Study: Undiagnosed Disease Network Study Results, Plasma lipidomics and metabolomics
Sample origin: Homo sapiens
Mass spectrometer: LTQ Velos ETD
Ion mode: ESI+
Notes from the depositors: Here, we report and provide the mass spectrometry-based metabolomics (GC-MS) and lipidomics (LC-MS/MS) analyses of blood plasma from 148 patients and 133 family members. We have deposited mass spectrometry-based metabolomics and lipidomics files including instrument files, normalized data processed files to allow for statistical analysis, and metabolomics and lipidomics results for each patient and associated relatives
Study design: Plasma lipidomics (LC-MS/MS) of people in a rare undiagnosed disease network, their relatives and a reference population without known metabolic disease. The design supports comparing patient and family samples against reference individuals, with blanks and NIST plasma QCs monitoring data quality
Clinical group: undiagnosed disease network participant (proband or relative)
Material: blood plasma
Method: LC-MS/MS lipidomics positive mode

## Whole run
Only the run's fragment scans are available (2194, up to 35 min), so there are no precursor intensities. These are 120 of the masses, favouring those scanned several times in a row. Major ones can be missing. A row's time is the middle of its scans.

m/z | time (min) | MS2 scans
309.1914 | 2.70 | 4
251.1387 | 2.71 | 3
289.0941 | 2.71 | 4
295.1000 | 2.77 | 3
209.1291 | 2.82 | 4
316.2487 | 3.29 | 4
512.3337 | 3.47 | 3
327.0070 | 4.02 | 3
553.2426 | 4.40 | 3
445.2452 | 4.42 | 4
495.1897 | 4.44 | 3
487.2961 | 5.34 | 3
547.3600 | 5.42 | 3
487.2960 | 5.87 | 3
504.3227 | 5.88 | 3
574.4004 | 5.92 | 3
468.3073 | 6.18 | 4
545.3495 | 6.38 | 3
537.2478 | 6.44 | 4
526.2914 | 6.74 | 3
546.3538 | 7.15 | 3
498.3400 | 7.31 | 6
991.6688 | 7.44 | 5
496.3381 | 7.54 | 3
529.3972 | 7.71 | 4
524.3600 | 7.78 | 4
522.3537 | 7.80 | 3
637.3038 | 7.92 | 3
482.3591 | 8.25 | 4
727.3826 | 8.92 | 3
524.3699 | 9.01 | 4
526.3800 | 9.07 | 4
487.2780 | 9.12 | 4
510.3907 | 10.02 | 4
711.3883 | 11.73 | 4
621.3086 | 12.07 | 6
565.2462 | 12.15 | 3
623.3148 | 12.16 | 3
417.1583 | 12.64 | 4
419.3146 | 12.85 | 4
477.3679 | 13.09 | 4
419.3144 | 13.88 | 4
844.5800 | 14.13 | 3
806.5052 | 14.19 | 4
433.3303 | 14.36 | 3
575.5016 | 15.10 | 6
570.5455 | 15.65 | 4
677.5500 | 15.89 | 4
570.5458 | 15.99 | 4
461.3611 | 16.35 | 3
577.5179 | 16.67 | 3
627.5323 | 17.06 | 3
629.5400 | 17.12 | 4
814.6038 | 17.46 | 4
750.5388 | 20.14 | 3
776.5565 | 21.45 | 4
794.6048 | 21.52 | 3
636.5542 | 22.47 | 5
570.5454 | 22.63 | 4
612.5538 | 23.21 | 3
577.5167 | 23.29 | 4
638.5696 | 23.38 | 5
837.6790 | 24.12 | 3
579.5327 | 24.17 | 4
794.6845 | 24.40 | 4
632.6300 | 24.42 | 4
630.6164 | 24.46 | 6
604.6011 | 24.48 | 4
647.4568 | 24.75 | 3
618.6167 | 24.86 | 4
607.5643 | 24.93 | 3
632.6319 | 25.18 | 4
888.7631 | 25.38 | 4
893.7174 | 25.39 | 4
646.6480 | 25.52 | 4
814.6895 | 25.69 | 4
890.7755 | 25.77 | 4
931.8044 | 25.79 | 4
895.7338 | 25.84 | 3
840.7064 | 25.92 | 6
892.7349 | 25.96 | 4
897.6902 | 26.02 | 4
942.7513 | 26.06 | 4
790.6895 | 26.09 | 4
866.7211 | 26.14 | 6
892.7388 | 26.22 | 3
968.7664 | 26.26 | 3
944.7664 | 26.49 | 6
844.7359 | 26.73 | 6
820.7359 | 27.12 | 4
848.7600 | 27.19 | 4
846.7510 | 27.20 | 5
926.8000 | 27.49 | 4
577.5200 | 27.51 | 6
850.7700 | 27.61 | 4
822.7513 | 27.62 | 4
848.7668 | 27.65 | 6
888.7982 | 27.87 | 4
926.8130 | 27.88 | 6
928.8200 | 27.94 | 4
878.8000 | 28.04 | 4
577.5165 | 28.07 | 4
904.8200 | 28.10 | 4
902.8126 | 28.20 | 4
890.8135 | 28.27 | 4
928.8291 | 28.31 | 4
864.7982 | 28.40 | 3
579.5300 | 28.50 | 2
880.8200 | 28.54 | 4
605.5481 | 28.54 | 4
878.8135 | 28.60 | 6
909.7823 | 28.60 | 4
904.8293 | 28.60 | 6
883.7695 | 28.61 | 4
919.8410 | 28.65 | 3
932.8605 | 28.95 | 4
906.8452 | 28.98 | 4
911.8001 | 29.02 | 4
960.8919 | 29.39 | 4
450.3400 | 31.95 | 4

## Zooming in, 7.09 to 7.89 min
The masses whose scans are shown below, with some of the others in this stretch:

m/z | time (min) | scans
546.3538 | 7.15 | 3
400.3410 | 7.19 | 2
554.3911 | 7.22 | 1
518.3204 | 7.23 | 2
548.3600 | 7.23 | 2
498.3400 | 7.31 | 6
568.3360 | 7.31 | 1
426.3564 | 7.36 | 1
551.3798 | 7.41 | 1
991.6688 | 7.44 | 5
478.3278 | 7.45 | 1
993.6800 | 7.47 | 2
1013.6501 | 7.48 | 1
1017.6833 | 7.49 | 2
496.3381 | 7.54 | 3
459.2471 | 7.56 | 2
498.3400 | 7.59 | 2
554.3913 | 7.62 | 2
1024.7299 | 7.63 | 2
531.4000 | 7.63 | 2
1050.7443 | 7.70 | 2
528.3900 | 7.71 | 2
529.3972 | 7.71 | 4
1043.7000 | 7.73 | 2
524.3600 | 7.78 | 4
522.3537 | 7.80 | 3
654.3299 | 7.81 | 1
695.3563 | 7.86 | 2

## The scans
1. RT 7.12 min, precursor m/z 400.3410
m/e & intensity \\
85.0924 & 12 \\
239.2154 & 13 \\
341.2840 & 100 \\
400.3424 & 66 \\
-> Composition C23H46NO4+; not identified further. Some main peaks are unassigned, so the spectrum may be mixed.

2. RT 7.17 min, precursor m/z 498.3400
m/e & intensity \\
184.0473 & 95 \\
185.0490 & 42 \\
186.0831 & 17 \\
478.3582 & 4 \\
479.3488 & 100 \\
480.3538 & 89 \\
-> Best ion formula, uncertain: C27H48NO7+. This scan alone may not settle the call. Some main peaks are unassigned, so the spectrum may be mixed.

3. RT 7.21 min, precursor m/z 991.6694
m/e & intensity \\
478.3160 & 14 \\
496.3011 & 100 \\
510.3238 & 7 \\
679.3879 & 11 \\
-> Best ion formula, uncertain: C48H101N2O14P2+. This scan alone may not settle the call.
Peaks:
478.3160 C27H44NO6+
510.3238 C28H50NO3P2+

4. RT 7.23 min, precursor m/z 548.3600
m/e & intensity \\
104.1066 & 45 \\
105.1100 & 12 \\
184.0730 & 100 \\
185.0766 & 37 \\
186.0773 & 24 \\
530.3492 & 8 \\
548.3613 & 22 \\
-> Tentatively the lipid LPC 20:3 (C28H52NO7P, [M+H]+). What was isolated is the M+2 isotope of that ion.

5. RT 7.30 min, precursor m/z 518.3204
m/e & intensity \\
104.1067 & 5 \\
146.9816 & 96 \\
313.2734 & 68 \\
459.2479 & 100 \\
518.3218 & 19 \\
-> Tentatively the lipid LPC 16:0 (C24H50NO7P, [M+Na]+).
Peaks:
104.1067 C5H14NO+
146.9816 C2H5NaO4P+
313.2734 C19H37O3+
459.2479 C21H41NaO7P+ loss of C3H9N
518.3218 precursor

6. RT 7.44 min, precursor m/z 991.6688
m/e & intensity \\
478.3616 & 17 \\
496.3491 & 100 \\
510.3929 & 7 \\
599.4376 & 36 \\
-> Composition C48H101N2O14P2+; not identified further. This scan alone may not settle the call.

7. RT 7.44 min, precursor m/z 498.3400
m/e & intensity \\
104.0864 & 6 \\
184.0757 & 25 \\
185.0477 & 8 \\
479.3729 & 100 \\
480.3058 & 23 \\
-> Best ion formula, uncertain: C27H48NO7+. This scan alone may not settle the call. Some main peaks are unassigned, so the spectrum may be mixed.

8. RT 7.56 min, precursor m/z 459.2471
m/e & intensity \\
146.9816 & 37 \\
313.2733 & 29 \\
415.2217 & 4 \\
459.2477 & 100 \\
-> [M+Na]+ of C21H41O7P; a weak lead is C=COP(=O)(O)OCC(O)COC(=O)CCCCCCCCCCCCCCC or something close to it.
Ranked candidates for C21H41O7P [M+Na]+:
C=COP(=O)(O)OCC(O)COC(=O)CCCCCCCCCCCCCCC (25%)
CCCCCCCCCCCCCCCC(=O)OCC(O)COP1(=O)OCCO1 (in silico) (10%)
not listed (65%)
Peaks:
146.9816 C2H5NaO4P+
313.2733 C19H37O3+ loss of C2H4NaO4P
415.2217 C19H37NaO6P+ loss of C2H4O
459.2477 precursor

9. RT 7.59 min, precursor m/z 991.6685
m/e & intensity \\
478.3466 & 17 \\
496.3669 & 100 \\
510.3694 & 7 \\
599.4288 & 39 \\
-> Composition C48H101N2O14P2+; not identified further. This scan alone may not settle the call.
Peaks:
478.3466 C35H44N+
496.3669 C25H56NO4P2+
510.3694 C29H53NO4P+

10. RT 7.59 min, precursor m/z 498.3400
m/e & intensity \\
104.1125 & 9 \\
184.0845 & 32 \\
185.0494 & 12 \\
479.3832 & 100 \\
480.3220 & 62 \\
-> Best ion formula, uncertain: C27H48NO7+. This scan alone may not settle the call. Some main peaks are unassigned, so the spectrum may be mixed.

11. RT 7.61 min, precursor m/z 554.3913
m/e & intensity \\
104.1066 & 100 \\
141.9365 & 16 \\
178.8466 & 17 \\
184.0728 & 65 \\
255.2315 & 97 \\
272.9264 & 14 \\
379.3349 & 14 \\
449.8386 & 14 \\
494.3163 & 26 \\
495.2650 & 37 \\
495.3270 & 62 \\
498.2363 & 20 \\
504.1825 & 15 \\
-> Best ion formula, uncertain: C26H57N3O7P+. This scan alone may not settle the call.
Peaks:
104.1066 C5H14NO+
184.0728 C5H15NO4P+
255.2315 C16H31O2+

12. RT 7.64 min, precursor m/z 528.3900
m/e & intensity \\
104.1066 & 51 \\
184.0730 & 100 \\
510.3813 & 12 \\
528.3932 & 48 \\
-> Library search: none. Ranked ion formulas (unconfirmed): C28H55N3O4P+, score 0.15. Neutral losses: H2O to 510.3813. Fragments with one fitting formula: 104.1066 C5H14NO+. Commonly read as 104.1066 (choline), though other structures fit.

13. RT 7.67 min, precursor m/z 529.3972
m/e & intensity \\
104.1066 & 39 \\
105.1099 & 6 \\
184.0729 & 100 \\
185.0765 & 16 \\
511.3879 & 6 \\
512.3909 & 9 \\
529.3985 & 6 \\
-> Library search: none. Ranked ion formulas (unconfirmed): C25H58N2O7P+, score 0.18. Fragments with one fitting formula: 104.1066 C5H14NO+. Commonly read as 104.1066 (choline), though other structures fit.

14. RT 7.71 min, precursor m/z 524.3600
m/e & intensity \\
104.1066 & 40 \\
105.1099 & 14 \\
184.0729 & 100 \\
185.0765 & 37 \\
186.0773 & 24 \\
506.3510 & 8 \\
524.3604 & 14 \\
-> Composition C26H53NO7P+; not identified further. What was isolated is the M+2 isotope of that ion.

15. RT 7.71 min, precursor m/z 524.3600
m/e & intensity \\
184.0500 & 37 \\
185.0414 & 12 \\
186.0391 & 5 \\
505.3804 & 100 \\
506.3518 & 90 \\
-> Composition C26H53NO7P+; not identified further. What was isolated is the M+2 isotope of that ion.

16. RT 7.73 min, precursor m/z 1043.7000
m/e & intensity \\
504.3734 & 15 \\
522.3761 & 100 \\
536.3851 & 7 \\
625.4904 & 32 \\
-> Composition C52H105N2O14P2+; not identified further. This scan alone may not settle the call. Some main peaks are unassigned, so the spectrum may be mixed.

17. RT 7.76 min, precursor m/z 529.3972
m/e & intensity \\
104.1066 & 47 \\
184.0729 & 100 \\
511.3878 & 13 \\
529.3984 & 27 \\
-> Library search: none. Ranked ion formulas (unconfirmed): C32H53N2O4+, score 0.73; C25H58N2O7P+, score 0.24. If right, neutral C32H52N2O4, [M+H]+. Assuming C32H53N2O4+: fragment formulas: 511.3878 C32H51N2O3+, 104.1066 C5H14NO+. Neutral losses: H2O to 511.3878.

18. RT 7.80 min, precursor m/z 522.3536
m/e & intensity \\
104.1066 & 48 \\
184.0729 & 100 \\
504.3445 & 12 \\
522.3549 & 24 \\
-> Fragments are those of a lysophosphatidylcholine. Mass fits LPC 18:1, C26H52NO7P, as [M+H]+.
Peaks:
104.1066 C5H14NO+
184.0729 C5H15NO4P+
504.3445 C26H51NO6P+ loss of H2O
522.3549 precursor

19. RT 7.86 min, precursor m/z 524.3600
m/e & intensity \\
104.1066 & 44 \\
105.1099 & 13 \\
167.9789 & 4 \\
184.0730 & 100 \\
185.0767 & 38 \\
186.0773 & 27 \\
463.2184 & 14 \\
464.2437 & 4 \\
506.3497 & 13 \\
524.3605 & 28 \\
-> Composition C26H53NO7P+; not identified further. Class: Glycerophospholipids. What was isolated is the M+2 isotope of that ion.

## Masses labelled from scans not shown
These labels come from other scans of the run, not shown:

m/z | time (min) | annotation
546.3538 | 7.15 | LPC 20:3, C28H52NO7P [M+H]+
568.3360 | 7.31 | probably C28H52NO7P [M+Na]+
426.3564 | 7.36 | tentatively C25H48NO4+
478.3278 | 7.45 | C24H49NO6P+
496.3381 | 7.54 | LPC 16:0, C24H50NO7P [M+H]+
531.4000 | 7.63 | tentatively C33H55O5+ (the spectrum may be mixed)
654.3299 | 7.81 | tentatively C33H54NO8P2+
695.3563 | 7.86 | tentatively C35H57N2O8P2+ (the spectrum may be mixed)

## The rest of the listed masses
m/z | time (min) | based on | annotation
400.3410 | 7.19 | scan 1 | probably C23H46NO4+ (the spectrum may be mixed)
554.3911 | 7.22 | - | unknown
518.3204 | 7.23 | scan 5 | tentatively LPC 16:0, C24H50NO7P [M+Na]+
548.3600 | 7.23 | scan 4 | perhaps an isotope peak of C28H53NO7P+
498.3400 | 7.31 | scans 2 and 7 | tentatively C27H48NO7+ (the spectrum may be mixed)
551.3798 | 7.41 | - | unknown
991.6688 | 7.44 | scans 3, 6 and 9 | tentatively C48H101N2O14P2+
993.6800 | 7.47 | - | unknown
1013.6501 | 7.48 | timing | probably [2M+Na]+ of the molecule that gives 496.3381 (LPC 16:0)
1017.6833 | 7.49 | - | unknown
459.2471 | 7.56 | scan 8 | tentatively C=COP(=O)(O)OCC(O)COC(=O)CCCCCCCCCCCCCCC or an isomer, C21H41O7P [M+Na]+
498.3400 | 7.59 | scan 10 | tentatively C27H48NO7+ (the spectrum may be mixed)
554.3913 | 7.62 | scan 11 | tentatively C26H57N3O7P+
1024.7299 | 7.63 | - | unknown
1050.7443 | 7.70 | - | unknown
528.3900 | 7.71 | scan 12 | unknown
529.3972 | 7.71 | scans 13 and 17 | unknown
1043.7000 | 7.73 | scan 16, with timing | probably [2M+H]+ of the molecule that gives 522.3537 (LPC 18:1)
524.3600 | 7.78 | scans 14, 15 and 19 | perhaps an isotope peak of C26H53NO7P+
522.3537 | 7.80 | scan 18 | LPC 18:1, C26H52NO7P [M+H]+

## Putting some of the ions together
- At 7.54 min, 2 masses probably come from one molecule, LPC 16:0 (C24H50NO7P): 496.3381 [M+H]+ and 1013.6501 [2M+Na]+.
- At 7.80 min, 2 masses probably come from one molecule, LPC 18:1 (C26H52NO7P): 522.3537 [M+H]+ and 1043.7000 [2M+H]+.